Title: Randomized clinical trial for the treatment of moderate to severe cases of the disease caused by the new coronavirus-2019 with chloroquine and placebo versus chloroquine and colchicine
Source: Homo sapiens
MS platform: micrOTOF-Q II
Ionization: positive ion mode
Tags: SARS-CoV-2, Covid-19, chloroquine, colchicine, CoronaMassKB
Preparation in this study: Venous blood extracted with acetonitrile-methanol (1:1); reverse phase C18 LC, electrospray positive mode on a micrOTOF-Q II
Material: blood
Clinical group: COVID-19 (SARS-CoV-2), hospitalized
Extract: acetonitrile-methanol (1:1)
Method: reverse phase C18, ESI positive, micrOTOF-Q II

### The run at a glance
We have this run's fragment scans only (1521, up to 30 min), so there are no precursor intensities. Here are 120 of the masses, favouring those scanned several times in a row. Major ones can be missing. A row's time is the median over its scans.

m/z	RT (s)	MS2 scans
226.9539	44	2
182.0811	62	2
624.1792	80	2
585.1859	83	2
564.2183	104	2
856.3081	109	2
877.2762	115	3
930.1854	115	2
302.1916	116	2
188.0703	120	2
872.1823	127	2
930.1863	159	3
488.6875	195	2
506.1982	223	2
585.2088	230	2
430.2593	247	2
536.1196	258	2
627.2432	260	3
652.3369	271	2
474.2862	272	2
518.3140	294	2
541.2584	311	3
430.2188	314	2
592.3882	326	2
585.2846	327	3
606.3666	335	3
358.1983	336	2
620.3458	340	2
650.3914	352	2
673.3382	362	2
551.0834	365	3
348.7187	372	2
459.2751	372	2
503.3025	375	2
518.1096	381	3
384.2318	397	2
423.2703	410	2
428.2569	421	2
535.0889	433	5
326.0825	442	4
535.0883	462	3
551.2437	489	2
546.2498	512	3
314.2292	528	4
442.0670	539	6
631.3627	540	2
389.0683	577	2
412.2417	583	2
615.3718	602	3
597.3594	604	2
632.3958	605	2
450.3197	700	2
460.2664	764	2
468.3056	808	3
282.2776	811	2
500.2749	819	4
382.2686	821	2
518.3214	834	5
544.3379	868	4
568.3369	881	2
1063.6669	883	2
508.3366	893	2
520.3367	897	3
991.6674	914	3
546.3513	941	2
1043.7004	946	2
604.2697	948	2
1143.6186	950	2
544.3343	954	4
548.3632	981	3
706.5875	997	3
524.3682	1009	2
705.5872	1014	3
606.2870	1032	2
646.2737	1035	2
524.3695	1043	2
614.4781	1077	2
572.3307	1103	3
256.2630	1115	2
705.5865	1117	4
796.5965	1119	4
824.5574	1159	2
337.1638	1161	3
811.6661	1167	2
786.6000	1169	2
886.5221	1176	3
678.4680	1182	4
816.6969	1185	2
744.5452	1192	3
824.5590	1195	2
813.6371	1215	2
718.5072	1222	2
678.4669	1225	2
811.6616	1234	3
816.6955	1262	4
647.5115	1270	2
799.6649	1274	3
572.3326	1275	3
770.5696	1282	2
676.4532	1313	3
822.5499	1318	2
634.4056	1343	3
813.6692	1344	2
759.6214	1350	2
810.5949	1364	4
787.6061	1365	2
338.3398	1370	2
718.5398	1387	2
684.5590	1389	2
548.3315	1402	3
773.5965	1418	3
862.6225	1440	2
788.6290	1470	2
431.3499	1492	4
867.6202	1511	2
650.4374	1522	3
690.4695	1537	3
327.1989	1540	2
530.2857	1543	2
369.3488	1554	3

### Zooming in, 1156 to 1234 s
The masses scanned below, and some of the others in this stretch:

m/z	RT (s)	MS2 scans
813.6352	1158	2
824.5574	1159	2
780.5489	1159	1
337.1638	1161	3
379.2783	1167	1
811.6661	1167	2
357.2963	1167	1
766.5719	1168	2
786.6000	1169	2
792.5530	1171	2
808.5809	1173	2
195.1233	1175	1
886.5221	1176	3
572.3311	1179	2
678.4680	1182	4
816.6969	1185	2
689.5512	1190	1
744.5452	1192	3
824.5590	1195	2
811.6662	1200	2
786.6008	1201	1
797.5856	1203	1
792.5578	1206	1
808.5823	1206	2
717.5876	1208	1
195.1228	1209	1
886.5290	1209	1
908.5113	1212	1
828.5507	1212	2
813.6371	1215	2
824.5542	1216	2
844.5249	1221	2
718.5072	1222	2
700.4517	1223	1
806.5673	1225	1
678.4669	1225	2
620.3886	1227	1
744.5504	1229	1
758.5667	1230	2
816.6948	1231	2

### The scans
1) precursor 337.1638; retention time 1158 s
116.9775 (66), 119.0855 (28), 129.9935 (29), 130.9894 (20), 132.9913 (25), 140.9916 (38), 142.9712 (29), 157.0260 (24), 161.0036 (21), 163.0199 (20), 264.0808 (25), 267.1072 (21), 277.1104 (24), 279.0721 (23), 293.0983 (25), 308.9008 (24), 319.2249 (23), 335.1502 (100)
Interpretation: Small ions: 119.0855 C9H11+.

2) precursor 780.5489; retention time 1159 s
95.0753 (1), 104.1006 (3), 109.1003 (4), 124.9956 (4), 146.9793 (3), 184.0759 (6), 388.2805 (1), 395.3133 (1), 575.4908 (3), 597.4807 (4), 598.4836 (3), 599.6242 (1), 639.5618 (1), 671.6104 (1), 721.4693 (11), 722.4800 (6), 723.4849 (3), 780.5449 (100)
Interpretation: Tentative composition C44H79NO8P+. Estimated probability 0.74.
Annotated peaks: m/z 109.1003 C8H13+; m/z 184.0759 C12H10NO+; m/z 395.3133 C24H43O4+; m/z 722.4800 C40H69NO8P+; m/z 780.5449 C44H79NO8P+ (precursor)

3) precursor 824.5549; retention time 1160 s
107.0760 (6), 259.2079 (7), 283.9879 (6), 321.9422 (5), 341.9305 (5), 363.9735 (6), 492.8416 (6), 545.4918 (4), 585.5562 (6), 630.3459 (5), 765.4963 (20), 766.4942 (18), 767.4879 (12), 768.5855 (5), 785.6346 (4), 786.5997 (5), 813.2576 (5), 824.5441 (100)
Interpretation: Tentative composition C44H84KNO8P+. Another ion of the same compound would help confirm this.

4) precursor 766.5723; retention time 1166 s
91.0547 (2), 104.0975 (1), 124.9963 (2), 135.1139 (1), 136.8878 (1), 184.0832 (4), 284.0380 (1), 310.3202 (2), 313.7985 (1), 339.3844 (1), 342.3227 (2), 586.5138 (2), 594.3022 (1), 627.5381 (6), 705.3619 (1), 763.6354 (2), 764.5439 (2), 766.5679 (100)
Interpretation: Neutral losses: C6H12O6 to 586.5138. Small ions: 91.0547 C7H7+. Commonly read as 91.0547 (benzyl or tropylium), though other structures fit.

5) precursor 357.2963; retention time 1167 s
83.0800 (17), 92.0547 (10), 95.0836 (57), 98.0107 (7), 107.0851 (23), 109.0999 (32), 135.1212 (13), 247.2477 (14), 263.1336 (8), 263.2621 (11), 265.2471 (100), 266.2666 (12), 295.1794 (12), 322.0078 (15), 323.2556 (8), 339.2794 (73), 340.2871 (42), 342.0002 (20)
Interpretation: Tentative composition C21H41O4+. Much of the strong signal is not assigned to this ion.

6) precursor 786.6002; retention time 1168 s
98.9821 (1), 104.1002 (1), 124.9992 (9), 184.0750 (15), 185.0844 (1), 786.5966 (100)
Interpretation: Lipid: PC 36:2 (C44H84NO8P, [M+H]+).
Annotated peaks: m/z 124.9992 C2H6O4P+; m/z 184.0750 C12H10NO+; m/z 786.5966 C44H85NO8P+ (precursor)

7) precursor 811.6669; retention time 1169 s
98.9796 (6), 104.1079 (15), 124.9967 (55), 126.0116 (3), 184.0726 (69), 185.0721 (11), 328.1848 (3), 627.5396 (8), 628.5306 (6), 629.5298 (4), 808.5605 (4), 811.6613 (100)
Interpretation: [M+H]+ of SM 42:3;O2, C47H91N2O6P (rule-based lipid annotation).
Annotated peaks: m/z 104.1079 C5H14NO+; m/z 124.9967 C4HN2O3+; m/z 184.0726 C5H15NO4P+; m/z 811.6613 C47H92N2O6P+ (precursor)

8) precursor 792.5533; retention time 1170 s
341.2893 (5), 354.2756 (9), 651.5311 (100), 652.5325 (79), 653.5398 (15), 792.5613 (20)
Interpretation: phosphatidylethanolamine; PE 40:6; C45H78NO8P; [M+H]+.

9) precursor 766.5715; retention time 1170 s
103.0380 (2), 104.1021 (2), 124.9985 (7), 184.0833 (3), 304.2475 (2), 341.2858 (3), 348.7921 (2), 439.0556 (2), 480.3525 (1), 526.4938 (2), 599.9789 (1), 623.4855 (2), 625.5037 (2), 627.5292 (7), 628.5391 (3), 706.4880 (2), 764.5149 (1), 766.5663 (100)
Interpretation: Tentative composition C44H81NO7P+. Estimated probability 0.57.
Annotated peaks: m/z 103.0380 C4H7O3+; m/z 124.9985 C2H6O4P+; m/z 304.2475 C16H34NO4+; m/z 341.2858 C24H37O+; m/z 526.4938 C36H64NO+; m/z 628.5391 C37H75NO4P+; m/z 766.5663 C44H81NO7P+ (precursor)

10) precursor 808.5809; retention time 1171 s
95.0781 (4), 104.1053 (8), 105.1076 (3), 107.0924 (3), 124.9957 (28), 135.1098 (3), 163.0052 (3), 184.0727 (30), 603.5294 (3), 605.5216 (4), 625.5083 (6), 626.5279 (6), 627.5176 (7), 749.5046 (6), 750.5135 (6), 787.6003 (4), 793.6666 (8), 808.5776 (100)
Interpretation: Ion formula C44H84NNaO8P+; adduct and structure open. Another ion of the same compound would help confirm this. Estimated probability 0.98.
Annotated peaks: m/z 104.1053 C5H14NO+; m/z 749.5046 C41H75NaO8P+; m/z 808.5776 C44H84NNaO8P+ (precursor)

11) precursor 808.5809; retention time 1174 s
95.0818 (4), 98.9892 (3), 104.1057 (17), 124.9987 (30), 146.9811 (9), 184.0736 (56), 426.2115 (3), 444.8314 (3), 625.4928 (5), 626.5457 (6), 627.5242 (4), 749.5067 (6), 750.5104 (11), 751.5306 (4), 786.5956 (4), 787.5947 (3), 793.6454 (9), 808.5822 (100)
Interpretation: Ion formula C44H84NNaO8P+; adduct and structure open. Another ion of the same compound would help confirm this. Estimated probability 0.98.
Annotated peaks: m/z 104.1057 C5H14NO+; m/z 146.9811 C2H5NaO4P+; m/z 749.5067 C41H75NaO8P+; m/z 808.5822 C44H84NNaO8P+ (precursor)

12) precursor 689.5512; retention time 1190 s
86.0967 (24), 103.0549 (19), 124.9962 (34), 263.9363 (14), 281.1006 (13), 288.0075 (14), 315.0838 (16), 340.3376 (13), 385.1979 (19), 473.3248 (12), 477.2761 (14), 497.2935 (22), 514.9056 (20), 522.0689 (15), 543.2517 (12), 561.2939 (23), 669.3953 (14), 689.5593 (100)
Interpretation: Small ions: 86.0967 C5H12N+. Commonly read as 86.0967 (leucine or isoleucine immonium), though other structures fit.

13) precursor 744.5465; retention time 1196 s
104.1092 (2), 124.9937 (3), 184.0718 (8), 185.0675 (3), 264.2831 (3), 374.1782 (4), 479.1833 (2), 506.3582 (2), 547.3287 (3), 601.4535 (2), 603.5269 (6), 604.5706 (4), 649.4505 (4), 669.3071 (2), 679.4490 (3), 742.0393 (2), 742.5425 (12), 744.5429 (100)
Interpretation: Formula only (level 4): ion C41H79NO8P+; adduct uncertain.
Annotated peaks: m/z 184.0718 C5H15NO4P+; m/z 506.3582 C26H53NO6P+; m/z 601.4535 C34H66O6P+; m/z 649.4505 C38H66O6P+; m/z 744.5429 C41H79NO8P+ (precursor)

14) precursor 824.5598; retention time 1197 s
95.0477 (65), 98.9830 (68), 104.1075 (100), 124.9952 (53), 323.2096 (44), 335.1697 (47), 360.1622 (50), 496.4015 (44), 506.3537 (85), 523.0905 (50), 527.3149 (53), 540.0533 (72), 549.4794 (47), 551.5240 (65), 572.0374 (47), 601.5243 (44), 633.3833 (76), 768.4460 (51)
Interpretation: A weak lead: PC 36:2, C44H84NO8P, [M+K]+. Another ion of the same compound would help confirm this. Estimated probability 0.51.
Annotated peaks: m/z 95.0477 C6H7O+; m/z 104.1075 C5H14NO+; m/z 527.3149 C28H48O7P+; m/z 633.3833 C31H63KO8P+

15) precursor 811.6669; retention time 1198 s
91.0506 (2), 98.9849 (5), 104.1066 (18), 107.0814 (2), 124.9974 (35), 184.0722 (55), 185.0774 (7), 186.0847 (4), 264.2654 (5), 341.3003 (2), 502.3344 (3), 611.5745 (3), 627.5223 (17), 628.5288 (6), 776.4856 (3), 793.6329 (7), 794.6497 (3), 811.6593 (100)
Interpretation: Level 3: SM 42:3;O2 | C47H91N2O6P | [M+H]+.
Annotated peaks: m/z 91.0506 C2H7N2O2+; m/z 98.9849 H4O4P+; m/z 104.1066 C5H14NO+; m/z 107.0814 C3H11N2O2+; m/z 124.9974 C4HN2O3+; m/z 184.0722 C5H15NO4P+; m/z 264.2654 C18H34N+; m/z 811.6593 C47H92N2O6P+ (precursor)

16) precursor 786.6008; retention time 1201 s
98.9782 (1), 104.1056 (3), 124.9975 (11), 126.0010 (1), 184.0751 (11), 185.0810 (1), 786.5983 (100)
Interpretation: Lipid: PC 36:2 (C44H84NO8P, [M+H]+).
Annotated peaks: m/z 104.1056 C5H14NO+; m/z 184.0751 C12H10NO+; m/z 786.5983 C44H85NO8P+ (precursor)

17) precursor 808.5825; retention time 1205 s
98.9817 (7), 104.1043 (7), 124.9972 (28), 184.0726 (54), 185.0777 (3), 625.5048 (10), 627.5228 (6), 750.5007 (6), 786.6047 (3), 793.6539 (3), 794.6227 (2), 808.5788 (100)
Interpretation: Ion formula C44H84NNaO8P+; adduct and structure open. Estimated probability 0.98. Class: Glycerophospholipids. Another ion of the same compound would help confirm this.
Annotated peaks: m/z 750.5007 C40H74NNaO8P+; m/z 808.5788 C44H84NNaO8P+ (precursor)

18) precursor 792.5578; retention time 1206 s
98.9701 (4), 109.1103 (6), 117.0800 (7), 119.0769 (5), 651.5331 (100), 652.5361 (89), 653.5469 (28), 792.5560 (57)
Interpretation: Ion C45H79NO8P+, likely [M+H]+ of C45H78NO8P; structure open. Estimated probability 0.95.
Annotated peaks: m/z 651.5331 C43H71O4+; m/z 652.5361 C39H75NO4P+; m/z 653.5469 C43H73O4+; m/z 792.5560 C45H79NO8P+ (precursor)

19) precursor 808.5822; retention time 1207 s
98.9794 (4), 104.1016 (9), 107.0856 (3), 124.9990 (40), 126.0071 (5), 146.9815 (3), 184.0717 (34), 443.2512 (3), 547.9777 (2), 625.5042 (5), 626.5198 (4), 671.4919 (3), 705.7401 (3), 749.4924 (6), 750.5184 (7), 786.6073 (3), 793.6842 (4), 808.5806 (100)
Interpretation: Ion C46H83NO8P+, likely [M+H]+ of C46H82NO8P; structure open. Estimated probability 0.79.
Annotated peaks: m/z 107.0856 C8H11+; m/z 124.9990 C2H6O4P+; m/z 184.0717 C5H15NO4P+; m/z 626.5198 C37H73NO4P+; m/z 808.5806 C46H83NO8P+ (precursor)

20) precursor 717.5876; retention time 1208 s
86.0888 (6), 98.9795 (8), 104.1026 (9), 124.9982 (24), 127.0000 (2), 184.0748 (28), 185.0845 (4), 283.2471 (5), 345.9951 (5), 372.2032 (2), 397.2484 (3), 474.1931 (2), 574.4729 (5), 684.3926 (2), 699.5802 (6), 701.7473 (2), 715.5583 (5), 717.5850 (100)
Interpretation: [M+H]+ of SM 35:1;O2, C40H81N2O6P (rule-based lipid annotation).
Annotated peaks: m/z 184.0748 C12H10NO+; m/z 397.2484 C17H38N2O6P+; m/z 699.5802 C40H80N2O5P+; m/z 717.5850 C40H82N2O6P+ (precursor)

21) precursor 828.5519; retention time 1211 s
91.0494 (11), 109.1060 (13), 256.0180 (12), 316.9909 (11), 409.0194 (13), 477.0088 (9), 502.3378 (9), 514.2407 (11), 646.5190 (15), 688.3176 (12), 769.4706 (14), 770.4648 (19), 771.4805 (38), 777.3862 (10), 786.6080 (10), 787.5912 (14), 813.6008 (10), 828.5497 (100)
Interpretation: Tentative composition C46H80NNaO8P+. Another ion of the same compound would help confirm this.

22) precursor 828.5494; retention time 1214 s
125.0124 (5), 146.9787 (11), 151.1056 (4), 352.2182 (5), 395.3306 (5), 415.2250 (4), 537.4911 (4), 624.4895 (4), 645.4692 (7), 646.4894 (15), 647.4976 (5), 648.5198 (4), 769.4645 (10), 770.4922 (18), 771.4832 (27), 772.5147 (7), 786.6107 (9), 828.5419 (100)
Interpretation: A weak lead: PC O-38:7;O, C46H80NO8P, [M+Na]+. Estimated probability 0.57.
Annotated peaks: m/z 537.4911 C34H65O4+; m/z 771.4832 C43H73NaO8P+; m/z 772.5147 C43H76NNaO7P+; m/z 828.5419 C46H80NNaO8P+ (precursor)

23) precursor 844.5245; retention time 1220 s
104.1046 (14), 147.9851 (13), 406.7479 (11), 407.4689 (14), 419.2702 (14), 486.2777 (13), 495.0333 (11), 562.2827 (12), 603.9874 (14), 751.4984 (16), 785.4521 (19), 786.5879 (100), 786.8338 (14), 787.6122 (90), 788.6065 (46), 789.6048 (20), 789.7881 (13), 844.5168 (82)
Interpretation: Tentative composition C46H80KNO8P+. Another ion of the same compound would help confirm this. Much of the strong signal is not assigned to this ion.

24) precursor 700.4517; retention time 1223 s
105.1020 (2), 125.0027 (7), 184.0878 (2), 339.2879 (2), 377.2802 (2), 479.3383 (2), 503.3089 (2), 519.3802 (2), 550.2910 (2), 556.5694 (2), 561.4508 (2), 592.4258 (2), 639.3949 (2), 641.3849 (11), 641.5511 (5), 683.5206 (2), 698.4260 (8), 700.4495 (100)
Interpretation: Small ions: 105.1020 C4H13N2O+. Candidate ion formulas, none certain: C41H56F2N7O+ 0.11.

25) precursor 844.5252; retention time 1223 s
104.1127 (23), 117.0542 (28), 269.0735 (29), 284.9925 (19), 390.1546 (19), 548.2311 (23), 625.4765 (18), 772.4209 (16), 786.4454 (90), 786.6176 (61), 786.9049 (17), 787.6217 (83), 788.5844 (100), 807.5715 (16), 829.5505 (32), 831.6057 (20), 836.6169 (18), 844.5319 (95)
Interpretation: Small ions: 117.0542 C5H9O3+.

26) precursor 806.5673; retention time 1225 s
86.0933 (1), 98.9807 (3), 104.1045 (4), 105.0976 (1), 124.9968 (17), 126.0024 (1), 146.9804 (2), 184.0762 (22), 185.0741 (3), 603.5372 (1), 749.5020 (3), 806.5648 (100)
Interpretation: Ion formula C46H81NO8P+; adduct and structure open. A better scan would help confirm this.

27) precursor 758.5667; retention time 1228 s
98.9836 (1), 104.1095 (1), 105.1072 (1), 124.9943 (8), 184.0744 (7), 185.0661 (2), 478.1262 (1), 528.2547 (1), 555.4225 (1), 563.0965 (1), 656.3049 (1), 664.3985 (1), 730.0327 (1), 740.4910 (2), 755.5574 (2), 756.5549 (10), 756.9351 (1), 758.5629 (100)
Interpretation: [M+H]+ of PC 34:2, C42H80NO8P (rule-based lipid annotation).
Annotated peaks: m/z 98.9836 H4O4P+; m/z 758.5629 C42H81NO8P+ (precursor)

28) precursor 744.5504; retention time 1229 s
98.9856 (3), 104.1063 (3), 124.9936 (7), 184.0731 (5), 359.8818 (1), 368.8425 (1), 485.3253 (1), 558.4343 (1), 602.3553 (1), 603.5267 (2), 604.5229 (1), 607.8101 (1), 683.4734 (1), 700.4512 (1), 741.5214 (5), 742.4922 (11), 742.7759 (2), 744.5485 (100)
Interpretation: Tentative composition C41H79NO8P+.

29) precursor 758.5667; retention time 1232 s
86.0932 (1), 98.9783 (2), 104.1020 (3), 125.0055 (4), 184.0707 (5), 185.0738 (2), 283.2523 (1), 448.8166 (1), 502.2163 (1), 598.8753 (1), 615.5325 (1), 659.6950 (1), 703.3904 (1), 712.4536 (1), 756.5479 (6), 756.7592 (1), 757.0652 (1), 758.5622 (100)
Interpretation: Level 3: PC 34:2 | C42H80NO8P | [M+H]+. Only the total of carbons and double bonds is known.
Annotated peaks: m/z 615.5325 C40H71O4+; m/z 758.5622 C42H81NO8P+ (precursor)

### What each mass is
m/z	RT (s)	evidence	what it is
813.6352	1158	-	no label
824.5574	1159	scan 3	tentatively C44H84KNO8P+
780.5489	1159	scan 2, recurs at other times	tentatively C44H79NO8P+ (perhaps background, or a peak's tail)
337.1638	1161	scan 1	no label
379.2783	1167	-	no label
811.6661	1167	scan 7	SM 42:3;O2, C47H91N2O6P [M+H]+
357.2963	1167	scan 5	tentatively C21H41O4+ (the spectrum may be mixed)
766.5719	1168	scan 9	tentatively C44H81NO7P+
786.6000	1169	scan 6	PC 36:2, C44H84NO8P [M+H]+
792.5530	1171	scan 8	PE 40:6, C45H78NO8P [M+H]+
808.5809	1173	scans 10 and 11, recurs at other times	probably C44H84NNaO8P+ (perhaps background, or a peak's tail)
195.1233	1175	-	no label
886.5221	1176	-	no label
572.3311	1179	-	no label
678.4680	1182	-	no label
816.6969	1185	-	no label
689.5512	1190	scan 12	no label
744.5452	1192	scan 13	C41H79NO8P+
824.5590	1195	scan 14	tentatively PC 36:2, C44H84NO8P [M+K]+
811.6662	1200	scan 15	SM 42:3;O2, C47H91N2O6P [M+H]+
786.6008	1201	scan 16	PC 36:2, C44H84NO8P [M+H]+
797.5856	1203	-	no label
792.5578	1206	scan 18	probably C45H78NO8P [M+H]+
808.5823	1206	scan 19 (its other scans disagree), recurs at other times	probably C46H82NO8P [M+H]+ (perhaps background, or a peak's tail)
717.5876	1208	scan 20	SM 35:1;O2, C40H81N2O6P [M+H]+
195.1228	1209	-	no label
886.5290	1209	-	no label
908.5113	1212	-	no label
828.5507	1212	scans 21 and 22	tentatively PC O-38:7;O, C46H80NO8P [M+Na]+
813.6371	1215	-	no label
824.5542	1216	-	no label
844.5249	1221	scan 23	tentatively C46H80KNO8P+ (the spectrum may be mixed)
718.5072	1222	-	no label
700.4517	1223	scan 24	no label
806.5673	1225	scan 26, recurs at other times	probably C46H81NO8P+ (perhaps background, or a peak's tail)
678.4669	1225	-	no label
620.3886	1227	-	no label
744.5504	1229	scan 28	tentatively C41H79NO8P+
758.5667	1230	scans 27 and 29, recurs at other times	PC 34:2, C42H80NO8P [M+H]+ (perhaps background, or a peak's tail)
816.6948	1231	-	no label